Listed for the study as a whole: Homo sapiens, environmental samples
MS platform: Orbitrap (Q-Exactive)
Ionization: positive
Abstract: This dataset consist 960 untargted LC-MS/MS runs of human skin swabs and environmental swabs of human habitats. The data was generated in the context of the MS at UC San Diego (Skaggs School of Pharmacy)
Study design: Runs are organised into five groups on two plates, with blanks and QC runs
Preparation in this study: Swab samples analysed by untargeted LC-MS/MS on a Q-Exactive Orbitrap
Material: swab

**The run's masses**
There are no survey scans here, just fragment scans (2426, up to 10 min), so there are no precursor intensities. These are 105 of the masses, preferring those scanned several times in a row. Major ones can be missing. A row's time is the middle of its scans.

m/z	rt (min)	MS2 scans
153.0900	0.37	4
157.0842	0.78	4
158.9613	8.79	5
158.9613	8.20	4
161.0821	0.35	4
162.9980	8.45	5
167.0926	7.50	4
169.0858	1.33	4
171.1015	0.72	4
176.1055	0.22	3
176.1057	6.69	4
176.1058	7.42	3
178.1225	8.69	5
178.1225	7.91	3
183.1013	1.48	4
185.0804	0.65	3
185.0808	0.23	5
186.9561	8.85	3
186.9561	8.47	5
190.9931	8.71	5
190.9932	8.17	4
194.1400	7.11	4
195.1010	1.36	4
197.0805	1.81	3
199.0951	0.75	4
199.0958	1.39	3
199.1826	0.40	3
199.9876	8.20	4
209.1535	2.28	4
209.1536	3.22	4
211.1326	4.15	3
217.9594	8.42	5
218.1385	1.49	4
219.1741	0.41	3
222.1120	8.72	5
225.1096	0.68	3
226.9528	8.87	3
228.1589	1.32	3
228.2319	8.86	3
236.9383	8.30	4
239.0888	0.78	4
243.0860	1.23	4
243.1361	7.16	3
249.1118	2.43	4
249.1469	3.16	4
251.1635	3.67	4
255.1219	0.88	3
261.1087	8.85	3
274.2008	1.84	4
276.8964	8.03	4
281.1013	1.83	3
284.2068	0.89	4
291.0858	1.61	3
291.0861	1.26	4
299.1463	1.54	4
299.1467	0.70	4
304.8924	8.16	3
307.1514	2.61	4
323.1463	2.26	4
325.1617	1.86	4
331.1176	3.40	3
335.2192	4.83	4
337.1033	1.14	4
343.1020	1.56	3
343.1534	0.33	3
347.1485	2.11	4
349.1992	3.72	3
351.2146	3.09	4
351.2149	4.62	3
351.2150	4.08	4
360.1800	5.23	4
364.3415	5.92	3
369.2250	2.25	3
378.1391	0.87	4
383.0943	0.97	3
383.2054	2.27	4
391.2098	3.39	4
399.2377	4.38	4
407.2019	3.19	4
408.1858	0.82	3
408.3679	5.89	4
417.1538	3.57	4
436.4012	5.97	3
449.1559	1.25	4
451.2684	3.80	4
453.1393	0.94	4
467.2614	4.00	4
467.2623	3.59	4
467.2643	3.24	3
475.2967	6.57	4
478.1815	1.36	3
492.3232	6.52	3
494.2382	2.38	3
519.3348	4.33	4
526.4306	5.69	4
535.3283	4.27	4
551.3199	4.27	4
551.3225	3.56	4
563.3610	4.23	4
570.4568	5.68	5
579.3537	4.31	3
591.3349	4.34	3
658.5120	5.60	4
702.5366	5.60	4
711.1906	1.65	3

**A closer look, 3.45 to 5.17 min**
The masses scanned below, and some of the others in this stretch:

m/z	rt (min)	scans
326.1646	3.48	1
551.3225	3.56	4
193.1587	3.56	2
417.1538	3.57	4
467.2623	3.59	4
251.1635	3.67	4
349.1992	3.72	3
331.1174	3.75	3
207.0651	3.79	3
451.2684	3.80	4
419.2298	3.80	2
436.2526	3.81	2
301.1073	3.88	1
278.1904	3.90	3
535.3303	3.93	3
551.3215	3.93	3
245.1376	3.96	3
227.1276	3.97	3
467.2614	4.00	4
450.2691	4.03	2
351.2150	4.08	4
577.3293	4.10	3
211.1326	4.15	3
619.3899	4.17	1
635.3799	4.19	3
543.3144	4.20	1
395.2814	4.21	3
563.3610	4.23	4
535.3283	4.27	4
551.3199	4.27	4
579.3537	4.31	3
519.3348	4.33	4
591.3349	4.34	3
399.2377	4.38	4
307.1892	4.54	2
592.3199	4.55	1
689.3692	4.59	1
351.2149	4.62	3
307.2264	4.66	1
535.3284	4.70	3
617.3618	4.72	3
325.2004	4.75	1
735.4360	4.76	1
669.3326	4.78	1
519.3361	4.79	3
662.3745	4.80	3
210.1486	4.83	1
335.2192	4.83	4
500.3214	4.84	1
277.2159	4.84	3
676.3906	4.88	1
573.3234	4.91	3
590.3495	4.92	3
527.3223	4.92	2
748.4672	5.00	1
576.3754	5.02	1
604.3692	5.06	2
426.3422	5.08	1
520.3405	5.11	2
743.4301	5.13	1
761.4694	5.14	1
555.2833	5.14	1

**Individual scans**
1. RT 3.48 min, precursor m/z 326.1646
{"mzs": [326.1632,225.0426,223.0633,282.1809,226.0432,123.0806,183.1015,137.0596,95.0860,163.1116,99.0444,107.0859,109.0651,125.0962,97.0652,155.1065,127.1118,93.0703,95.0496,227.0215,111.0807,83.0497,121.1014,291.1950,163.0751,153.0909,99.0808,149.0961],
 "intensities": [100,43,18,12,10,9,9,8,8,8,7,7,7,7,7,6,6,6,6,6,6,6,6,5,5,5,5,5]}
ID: By mass alone: 127.1118 C8H15O+, 111.0807 C7H11O+, 109.0651 C7H9O+, 107.0859 C8H11+, 99.0808 C6H11O+, 99.0444 C5H7O2+, 97.0652 C6H9O+, 95.0860 C7H11+, 95.0496 C6H7O+, 93.0703 C7H9+, 83.0497 C5H7O+.

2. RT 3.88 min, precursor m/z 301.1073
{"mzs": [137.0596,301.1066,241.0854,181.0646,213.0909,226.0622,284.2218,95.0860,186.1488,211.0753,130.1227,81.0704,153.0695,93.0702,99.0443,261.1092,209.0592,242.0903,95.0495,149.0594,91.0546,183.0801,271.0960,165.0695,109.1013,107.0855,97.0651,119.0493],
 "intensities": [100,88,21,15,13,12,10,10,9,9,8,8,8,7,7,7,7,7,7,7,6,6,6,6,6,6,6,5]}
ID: Tentative composition C17H17O5+.
Peak formulas, by exact mass:
81.0704: C6H9+
91.0546: C7H7+
93.0702: C7H9+
95.0495: C6H7O+
95.0860: C7H11+
97.0651: C6H9O+
99.0443: C5H7O2+
107.0855: C8H11+
119.0493: C8H7O+
137.0596: C8H9O2+
149.0594: C9H9O2+
153.0695: C12H9+
165.0695: C13H9+
181.0646: C13H9O+
183.0801: C13H11O+
209.0592: C14H9O2+
211.0753: C14H11O2+
213.0909: C14H13O2+
226.0622: C14H10O3+•
241.0854: C15H13O3+
271.0960: C16H15O4+
301.1066: C17H17O5+ (precursor)
Candidates for C17H16O5 [M+H]+, with the chance of each:
0.08 2,3-bis(4-hydroxy-3-methoxyphenyl)prop-2-enal, COc1cc(C=C(C=O)c2ccc(O)c(OC)c2)ccc1O
0.04 COc1cc(C=Cc2cc(C=O)c(O)c(OC)c2)ccc1O
0.88 none of these

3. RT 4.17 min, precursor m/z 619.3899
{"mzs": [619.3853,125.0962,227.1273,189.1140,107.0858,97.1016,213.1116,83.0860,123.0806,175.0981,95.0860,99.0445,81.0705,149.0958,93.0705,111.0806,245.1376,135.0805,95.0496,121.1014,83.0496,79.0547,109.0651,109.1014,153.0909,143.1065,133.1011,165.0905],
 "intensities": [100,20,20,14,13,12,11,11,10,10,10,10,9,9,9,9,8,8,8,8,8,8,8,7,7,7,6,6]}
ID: By mass alone: 111.0806 C7H11O+, 109.1014 C8H13+, 109.0651 C7H9O+, 107.0858 C8H11+, 99.0445 C5H7O2+, 97.1016 C7H13+, 95.0860 C7H11+, 95.0496 C6H7O+, 93.0705 C7H9+, 83.0860 C6H11+, 83.0496 C5H7O+, 81.0705 C6H9+, 79.0547 C6H7+.

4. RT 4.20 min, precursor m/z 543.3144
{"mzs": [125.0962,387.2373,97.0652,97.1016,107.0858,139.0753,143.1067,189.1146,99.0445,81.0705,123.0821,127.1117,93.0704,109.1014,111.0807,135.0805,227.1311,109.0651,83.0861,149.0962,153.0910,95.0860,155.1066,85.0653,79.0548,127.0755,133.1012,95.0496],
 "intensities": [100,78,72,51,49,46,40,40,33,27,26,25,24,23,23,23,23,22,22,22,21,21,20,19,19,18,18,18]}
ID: By mass alone: 143.1067 C8H15O2+, 127.0755 C7H11O2+, 111.0807 C7H11O+, 109.1014 C8H13+, 109.0651 C7H9O+, 107.0858 C8H11+, 99.0445 C5H7O2+, 97.1016 C7H13+, 97.0652 C6H9O+, 95.0860 C7H11+, 95.0496 C6H7O+, 93.0704 C7H9+, 85.0653 C5H9O+, 83.0861 C6H11+, 81.0705 C6H9+, 79.0548 C6H7+.

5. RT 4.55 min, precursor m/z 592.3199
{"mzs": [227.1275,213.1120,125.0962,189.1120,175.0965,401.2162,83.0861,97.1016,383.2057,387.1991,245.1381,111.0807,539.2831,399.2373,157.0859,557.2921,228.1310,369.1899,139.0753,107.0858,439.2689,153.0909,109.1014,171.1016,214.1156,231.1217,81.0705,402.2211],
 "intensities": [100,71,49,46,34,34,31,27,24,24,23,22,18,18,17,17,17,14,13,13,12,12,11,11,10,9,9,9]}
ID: By mass alone: 157.0859 C8H13O3+, 111.0807 C7H11O+, 109.1014 C8H13+, 107.0858 C8H11+, 97.1016 C7H13+, 83.0861 C6H11+, 81.0705 C6H9+.

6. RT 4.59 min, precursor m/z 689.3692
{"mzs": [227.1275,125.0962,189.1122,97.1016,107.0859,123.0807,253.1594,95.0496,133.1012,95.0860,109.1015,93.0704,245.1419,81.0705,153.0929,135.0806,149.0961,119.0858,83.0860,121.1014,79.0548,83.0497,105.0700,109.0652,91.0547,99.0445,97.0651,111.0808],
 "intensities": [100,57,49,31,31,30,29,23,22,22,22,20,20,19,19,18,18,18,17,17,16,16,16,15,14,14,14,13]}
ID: By mass alone: 119.0858 C9H11+, 111.0808 C7H11O+, 109.1015 C8H13+, 109.0652 C7H9O+, 107.0859 C8H11+, 105.0700 C8H9+, 99.0445 C5H7O2+, 97.1016 C7H13+, 97.0651 C6H9O+, 95.0860 C7H11+, 95.0496 C6H7O+, 93.0704 C7H9+, 91.0547 C7H7+, 83.0860 C6H11+, 83.0497 C5H7O+, 81.0705 C6H9+, 79.0548 C6H7+. Ranked ion formulas (unconfirmed): C41H53O9+ 0.39; C29H57N2O16+ 0.10.

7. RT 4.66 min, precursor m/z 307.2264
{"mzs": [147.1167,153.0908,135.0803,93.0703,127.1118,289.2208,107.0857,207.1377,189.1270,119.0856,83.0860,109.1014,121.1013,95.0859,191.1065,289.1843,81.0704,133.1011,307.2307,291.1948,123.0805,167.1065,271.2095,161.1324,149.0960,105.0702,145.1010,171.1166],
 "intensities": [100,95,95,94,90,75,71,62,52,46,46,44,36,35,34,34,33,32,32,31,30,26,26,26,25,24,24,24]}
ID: C19H31O3+; most likely C19H30O3 as [M+H]+. No structure assigned.
Peak formulas, by exact mass:
81.0704: C6H9+
83.0860: C6H11+
93.0703: C7H9+
95.0859: C7H11+
105.0702: C8H9+
107.0857: C8H11+
109.1014: C8H13+
119.0856: C9H11+
127.1118: C8H15O+
145.1010: C11H13+
147.1167: C11H15+
161.1324: C12H17+
167.1065: C10H15O2+
189.1270: C13H17O+
191.1065: C12H15O2+
207.1377: C13H19O2+
291.1948: C18H27O3+

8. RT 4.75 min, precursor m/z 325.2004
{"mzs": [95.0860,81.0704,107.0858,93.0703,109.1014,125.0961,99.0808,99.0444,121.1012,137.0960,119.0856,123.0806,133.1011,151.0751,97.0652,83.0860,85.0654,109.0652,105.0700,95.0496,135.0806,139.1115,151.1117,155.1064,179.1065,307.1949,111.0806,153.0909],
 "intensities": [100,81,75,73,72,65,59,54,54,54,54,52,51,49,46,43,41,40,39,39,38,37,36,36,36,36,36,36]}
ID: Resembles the [M+H-H2O]+ spectrum of FA 18:3;O2 (m/z 293.2111); the precursor differs by +O2. That gives C18H29O5+. The formula is firmer than the structure.
Peak formulas, by exact mass:
81.0704: C6H9+
83.0860: C6H11+
85.0654: C5H9O+
93.0703: C7H9+
95.0496: C6H7O+
95.0860: C7H11+
97.0652: C6H9O+
99.0444: C5H7O2+
105.0700: C8H9+
107.0858: C8H11+
109.0652: C7H9O+
109.1014: C8H13+
111.0806: C7H11O+
119.0856: C9H11+
137.0960: C9H13O+
151.0751: C9H11O2+
151.1117: C10H15O+
155.1064: C9H15O2+
179.1065: C11H15O2+

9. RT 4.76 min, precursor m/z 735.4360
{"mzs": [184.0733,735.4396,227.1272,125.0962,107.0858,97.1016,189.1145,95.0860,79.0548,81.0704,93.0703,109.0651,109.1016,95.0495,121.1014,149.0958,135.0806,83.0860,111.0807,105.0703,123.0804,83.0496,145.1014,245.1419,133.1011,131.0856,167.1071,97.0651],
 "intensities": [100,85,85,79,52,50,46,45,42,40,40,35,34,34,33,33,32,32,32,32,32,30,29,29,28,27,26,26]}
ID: By mass alone: 145.1014 C11H13+, 131.0856 C10H11+, 111.0807 C7H11O+, 109.1016 C8H13+, 109.0651 C7H9O+, 107.0858 C8H11+, 105.0703 C8H9+, 97.1016 C7H13+, 97.0651 C6H9O+, 95.0860 C7H11+, 95.0495 C6H7O+, 93.0703 C7H9+, 83.0860 C6H11+, 83.0496 C5H7O+, 81.0704 C6H9+, 79.0548 C6H7+.

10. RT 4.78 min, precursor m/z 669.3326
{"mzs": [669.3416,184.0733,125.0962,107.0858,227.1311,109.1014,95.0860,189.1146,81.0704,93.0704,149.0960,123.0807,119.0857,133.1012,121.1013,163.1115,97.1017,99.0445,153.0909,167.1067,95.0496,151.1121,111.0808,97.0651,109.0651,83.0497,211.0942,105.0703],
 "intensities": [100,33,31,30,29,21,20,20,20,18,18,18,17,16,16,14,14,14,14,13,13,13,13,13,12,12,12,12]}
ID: By mass alone: 151.1121 C10H15O+, 119.0857 C9H11+, 111.0808 C7H11O+, 109.1014 C8H13+, 109.0651 C7H9O+, 107.0858 C8H11+, 105.0703 C8H9+, 99.0445 C5H7O2+, 97.1017 C7H13+, 97.0651 C6H9O+, 95.0860 C7H11+, 95.0496 C6H7O+, 93.0704 C7H9+, 83.0497 C5H7O+, 81.0704 C6H9+.

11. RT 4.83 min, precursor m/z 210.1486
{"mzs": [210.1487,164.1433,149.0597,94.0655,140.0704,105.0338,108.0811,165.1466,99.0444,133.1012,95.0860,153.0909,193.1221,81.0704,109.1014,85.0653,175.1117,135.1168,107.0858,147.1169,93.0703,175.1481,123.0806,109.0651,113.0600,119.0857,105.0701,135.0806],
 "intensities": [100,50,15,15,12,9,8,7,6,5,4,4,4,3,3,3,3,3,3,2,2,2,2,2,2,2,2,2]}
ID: C12H20NO2+; most likely C12H19NO2 as [M+H]+. No structure assigned.
Peak formulas, by exact mass:
81.0704: C6H9+
85.0653: C5H9O+
93.0703: C7H9+
94.0655: C6H8N+
95.0860: C7H11+
99.0444: C5H7O2+
105.0338: C7H5O+
107.0858: C8H11+
108.0811: C7H10N+
109.0651: C7H9O+
109.1014: C8H13+
113.0600: C6H9O2+
119.0857: C9H11+
135.1168: C10H15+
140.0704: C7H10NO2+
147.1169: C11H15+
164.1433: C11H18N+
175.1117: C12H15O+
193.1221: C12H17O2+
210.1487: C12H20NO2+ (precursor)

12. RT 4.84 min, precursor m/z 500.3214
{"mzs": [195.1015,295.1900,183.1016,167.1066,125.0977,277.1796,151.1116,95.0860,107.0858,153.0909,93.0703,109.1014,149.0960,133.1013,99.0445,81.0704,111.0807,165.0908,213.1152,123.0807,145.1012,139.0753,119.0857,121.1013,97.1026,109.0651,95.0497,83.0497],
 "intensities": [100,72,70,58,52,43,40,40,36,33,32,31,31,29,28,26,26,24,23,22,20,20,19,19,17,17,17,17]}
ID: Ion formula C26H46NO8+; adduct and structure open.
Peak formulas, by exact mass:
81.0704: C6H9+
83.0497: C5H7O+
93.0703: C7H9+
95.0497: C6H7O+
95.0860: C7H11+
99.0445: C5H7O2+
107.0858: C8H11+
109.0651: C7H9O+
109.1014: C8H13+
111.0807: C7H11O+
119.0857: C9H11+
139.0753: C8H11O2+
145.1012: C11H13+
151.1116: C10H15O+
165.0908: C10H13O2+
167.1066: C10H15O2+
183.1016: C10H15O3+
195.1015: C11H15O3+
213.1152: C14H15NO+•
277.1796: C17H25O3+
295.1900: C17H27O4+

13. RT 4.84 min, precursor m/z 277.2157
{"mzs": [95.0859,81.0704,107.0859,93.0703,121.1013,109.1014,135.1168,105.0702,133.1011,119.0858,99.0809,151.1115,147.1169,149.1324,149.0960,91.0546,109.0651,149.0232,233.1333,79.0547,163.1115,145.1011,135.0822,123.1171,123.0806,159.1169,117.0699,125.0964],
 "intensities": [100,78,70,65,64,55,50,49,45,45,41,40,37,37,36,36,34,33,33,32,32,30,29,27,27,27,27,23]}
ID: [M+H]+ of C18H28O2. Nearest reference: FA 18:4; the fit is partial. Belongs to fatty acid.
Peak formulas, by exact mass:
79.0547: C6H7+
81.0704: C6H9+
91.0546: C7H7+
93.0703: C7H9+
95.0859: C7H11+
99.0809: C6H11O+
105.0702: C8H9+
107.0859: C8H11+
109.0651: C7H9O+
109.1014: C8H13+
117.0699: C9H9+
119.0858: C9H11+
123.1171: C9H15+
135.1168: C10H15+
145.1011: C11H13+
147.1169: C11H15+
149.1324: C11H17+
151.1115: C10H15O+
159.1169: C12H15+
163.1115: C11H15O+

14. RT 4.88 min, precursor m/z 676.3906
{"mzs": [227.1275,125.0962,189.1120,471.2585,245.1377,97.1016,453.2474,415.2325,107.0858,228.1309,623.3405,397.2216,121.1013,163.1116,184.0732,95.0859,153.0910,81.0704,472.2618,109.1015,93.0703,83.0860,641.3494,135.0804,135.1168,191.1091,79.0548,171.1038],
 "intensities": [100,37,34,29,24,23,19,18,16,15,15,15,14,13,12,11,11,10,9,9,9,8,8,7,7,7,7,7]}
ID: Ranked ion formulas (unconfirmed): C33H58NO13+ 0.52. The first would be C33H54O13 as [M+NH4]+. Assuming C33H58NO13+: assigned product ions: 623.3405 C33H51O11+, 471.2585 C24H39O9+, 453.2474 C24H37O8+, 415.2325 C21H35O8+, 397.2216 C21H33O7+, 245.1377 C12H21O5+, 227.1275 C12H19O4+, 189.1120 C9H17O4+, 163.1116 C11H15O+, 135.1168 C10H15+, 109.1015 C8H13+, 107.0858 C8H11+, 97.1016 C7H13+, 95.0859 C7H11+, 93.0703 C7H9+, 83.0860 C6H11+, 81.0704 C6H9+, 79.0548 C6H7+.

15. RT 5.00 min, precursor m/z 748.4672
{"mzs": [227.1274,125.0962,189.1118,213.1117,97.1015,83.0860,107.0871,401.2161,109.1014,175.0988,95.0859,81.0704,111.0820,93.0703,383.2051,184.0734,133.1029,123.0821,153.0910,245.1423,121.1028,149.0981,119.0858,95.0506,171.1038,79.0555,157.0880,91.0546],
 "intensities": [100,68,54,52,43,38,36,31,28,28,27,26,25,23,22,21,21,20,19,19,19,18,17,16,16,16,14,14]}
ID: By mass alone: 119.0858 C9H11+, 109.1014 C8H13+, 97.1015 C7H13+, 95.0859 C7H11+, 93.0703 C7H9+, 91.0546 C7H7+, 83.0860 C6H11+, 81.0704 C6H9+.

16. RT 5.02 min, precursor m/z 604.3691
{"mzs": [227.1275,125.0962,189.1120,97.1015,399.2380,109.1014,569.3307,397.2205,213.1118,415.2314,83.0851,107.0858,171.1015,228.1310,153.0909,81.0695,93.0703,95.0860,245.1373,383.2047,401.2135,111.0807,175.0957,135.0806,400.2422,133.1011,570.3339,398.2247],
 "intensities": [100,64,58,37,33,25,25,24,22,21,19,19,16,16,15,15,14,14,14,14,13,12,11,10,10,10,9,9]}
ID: C30H54NO11+; most likely C30H50O11 as [M+NH4]+. No structure assigned. Class: Glycerolipids.
Peak formulas, by exact mass:
81.0695: C6H9+
83.0851: C6H11+
93.0703: C7H9+
95.0860: C7H11+
97.1015: C7H13+
107.0858: C8H11+
109.1014: C8H13+
111.0807: C7H11O+
171.1015: C9H15O3+
175.0957: C8H15O4+
189.1120: C9H17O4+
213.1118: C11H17O4+
227.1275: C12H19O4+
245.1373: C12H21O5+
383.2047: C20H31O7+
397.2205: C21H33O7+
399.2380: C21H35O7+
415.2314: C21H35O8+
569.3307: C30H49O10+

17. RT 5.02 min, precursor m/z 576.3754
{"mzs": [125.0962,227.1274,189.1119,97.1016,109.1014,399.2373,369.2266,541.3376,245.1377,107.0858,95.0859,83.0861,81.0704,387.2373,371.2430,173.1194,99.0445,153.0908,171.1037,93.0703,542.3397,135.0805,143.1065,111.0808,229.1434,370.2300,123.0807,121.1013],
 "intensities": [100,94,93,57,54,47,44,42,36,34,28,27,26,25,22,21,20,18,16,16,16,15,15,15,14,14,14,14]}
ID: Ion formula C29H54NO10+; adduct and structure open.
Peak formulas, by exact mass:
81.0704: C6H9+
83.0861: C6H11+
93.0703: C7H9+
95.0859: C7H11+
97.1016: C7H13+
99.0445: C5H7O2+
107.0858: C8H11+
109.1014: C8H13+
111.0808: C7H11O+
143.1065: C8H15O2+
171.1037: C12H13N+•
173.1194: C12H15N+•
189.1119: C9H17O4+
227.1274: C12H19O4+
229.1434: C12H21O4+
245.1377: C12H21O5+
369.2266: C20H33O6+
371.2430: C20H35O6+
387.2373: C20H35O7+
399.2373: C21H35O7+
541.3376: C29H49O9+

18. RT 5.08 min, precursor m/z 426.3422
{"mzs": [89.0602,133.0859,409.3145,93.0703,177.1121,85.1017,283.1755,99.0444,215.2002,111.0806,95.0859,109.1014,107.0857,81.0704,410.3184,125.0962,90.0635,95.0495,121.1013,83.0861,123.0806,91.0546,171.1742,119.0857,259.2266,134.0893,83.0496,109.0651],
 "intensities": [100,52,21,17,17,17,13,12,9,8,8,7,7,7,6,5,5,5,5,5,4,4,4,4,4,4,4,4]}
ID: C21H48NO7+; most likely C21H44O7 as [M+NH4]+. No structure assigned. Class: Organooxygen compounds.
Peak formulas, by exact mass:
81.0704: C6H9+
83.0861: C6H11+
85.1017: C6H13+
89.0602: C4H9O2+
91.0546: C7H7+
93.0703: C7H9+
95.0495: C6H7O+
95.0859: C7H11+
99.0444: C5H7O2+
107.0857: C8H11+
109.1014: C8H13+
111.0806: C7H11O+
119.0857: C9H11+
171.1742: C11H23O+
177.1121: C8H17O4+
215.2002: C13H27O2+
283.1755: C12H27O7+
409.3145: C21H45O7+
Candidates for C21H44O7 [M+NH4]+, with the chance of each:
0.49 CCCCCCCCCOCCOCCOCCOCCOCCOCCO
0.51 none of these

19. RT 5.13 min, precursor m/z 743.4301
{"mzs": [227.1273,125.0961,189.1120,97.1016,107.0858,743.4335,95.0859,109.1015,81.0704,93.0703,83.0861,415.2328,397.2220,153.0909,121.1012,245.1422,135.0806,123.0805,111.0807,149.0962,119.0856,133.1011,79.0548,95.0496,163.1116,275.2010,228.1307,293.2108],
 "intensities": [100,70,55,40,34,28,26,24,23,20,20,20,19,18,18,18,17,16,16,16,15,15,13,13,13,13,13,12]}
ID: By mass alone: 119.0856 C9H11+, 111.0807 C7H11O+, 109.1015 C8H13+, 107.0858 C8H11+, 97.1016 C7H13+, 95.0859 C7H11+, 95.0496 C6H7O+, 93.0703 C7H9+, 83.0861 C6H11+, 81.0704 C6H9+, 79.0548 C6H7+.

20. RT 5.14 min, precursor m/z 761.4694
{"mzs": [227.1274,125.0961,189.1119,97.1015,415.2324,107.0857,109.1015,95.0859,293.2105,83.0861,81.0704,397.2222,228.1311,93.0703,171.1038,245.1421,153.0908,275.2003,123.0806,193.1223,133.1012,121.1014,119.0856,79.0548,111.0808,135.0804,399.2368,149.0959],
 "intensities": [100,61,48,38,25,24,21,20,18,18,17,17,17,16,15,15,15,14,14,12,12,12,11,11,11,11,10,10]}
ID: By mass alone: 119.0856 C9H11+, 111.0808 C7H11O+, 109.1015 C8H13+, 107.0857 C8H11+, 97.1015 C7H13+, 95.0859 C7H11+, 93.0703 C7H9+, 83.0861 C6H11+, 81.0704 C6H9+, 79.0548 C6H7+.

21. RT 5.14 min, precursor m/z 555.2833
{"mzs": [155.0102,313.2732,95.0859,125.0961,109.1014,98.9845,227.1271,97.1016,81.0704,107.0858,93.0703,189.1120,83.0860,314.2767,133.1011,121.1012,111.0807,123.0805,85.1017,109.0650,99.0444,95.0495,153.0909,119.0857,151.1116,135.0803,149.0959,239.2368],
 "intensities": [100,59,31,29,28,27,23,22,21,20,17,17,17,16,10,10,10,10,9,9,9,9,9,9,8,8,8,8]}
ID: By mass alone: 119.0857 C9H11+, 111.0807 C7H11O+, 109.1014 C8H13+, 109.0650 C7H9O+, 107.0858 C8H11+, 99.0444 C5H7O2+, 97.1016 C7H13+, 95.0859 C7H11+, 95.0495 C6H7O+, 93.0703 C7H9+, 85.1017 C6H13+, 83.0860 C6H11+, 81.0704 C6H9+.

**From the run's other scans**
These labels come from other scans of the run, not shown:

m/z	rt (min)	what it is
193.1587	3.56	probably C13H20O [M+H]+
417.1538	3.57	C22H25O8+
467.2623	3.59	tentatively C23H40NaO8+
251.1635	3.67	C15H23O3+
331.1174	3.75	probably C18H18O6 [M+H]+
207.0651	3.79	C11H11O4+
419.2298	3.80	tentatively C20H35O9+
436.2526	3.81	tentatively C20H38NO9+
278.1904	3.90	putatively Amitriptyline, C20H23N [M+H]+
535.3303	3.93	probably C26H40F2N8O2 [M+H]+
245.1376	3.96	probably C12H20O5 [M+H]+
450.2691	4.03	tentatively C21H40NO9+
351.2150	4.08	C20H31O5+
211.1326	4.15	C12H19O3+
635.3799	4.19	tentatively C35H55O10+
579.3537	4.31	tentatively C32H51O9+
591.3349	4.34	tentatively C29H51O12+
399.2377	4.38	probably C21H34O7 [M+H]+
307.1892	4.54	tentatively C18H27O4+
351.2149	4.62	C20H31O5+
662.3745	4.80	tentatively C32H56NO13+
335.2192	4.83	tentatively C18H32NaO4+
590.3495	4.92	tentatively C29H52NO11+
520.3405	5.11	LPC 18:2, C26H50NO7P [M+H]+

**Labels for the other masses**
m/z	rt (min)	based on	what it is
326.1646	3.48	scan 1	not assigned
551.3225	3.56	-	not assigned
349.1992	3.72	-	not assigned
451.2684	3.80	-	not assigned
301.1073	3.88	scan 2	tentatively C17H17O5+
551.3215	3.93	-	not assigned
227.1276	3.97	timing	probably [M+H-H2O]+ of the molecule that gives 245.1376 (C12H20O5)
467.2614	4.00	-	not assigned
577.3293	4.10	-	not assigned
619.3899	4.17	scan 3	not assigned
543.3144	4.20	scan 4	not assigned
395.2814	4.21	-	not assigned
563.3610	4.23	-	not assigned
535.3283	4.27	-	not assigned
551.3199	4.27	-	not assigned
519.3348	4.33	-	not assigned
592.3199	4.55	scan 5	not assigned
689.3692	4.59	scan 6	not assigned
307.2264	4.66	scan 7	probably C19H30O3 [M+H]+
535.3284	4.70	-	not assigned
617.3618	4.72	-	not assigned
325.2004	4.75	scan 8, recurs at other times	C18H29O5+ (perhaps background, or a peak's tail)
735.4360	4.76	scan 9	not assigned
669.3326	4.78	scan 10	not assigned
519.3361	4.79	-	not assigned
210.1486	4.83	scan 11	probably C12H19NO2 [M+H]+
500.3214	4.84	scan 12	C26H46NO8+
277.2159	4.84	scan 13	tentatively FA 18:4 or an isomer, C18H28O2 [M+H]+
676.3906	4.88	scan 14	not assigned
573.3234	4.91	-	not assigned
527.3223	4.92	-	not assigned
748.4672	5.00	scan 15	not assigned
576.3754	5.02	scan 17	C29H54NO10+
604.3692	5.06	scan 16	probably C30H50O11 [M+NH4]+
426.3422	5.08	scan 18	probably C21H44O7 [M+NH4]+
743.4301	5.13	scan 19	not assigned
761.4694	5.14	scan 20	not assigned
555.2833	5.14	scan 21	not assigned

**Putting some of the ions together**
- At 3.96 min, 2 masses probably come from one molecule, C12H20O5: 245.1376 [M+H]+ and 227.1276 [M+H-H2O]+.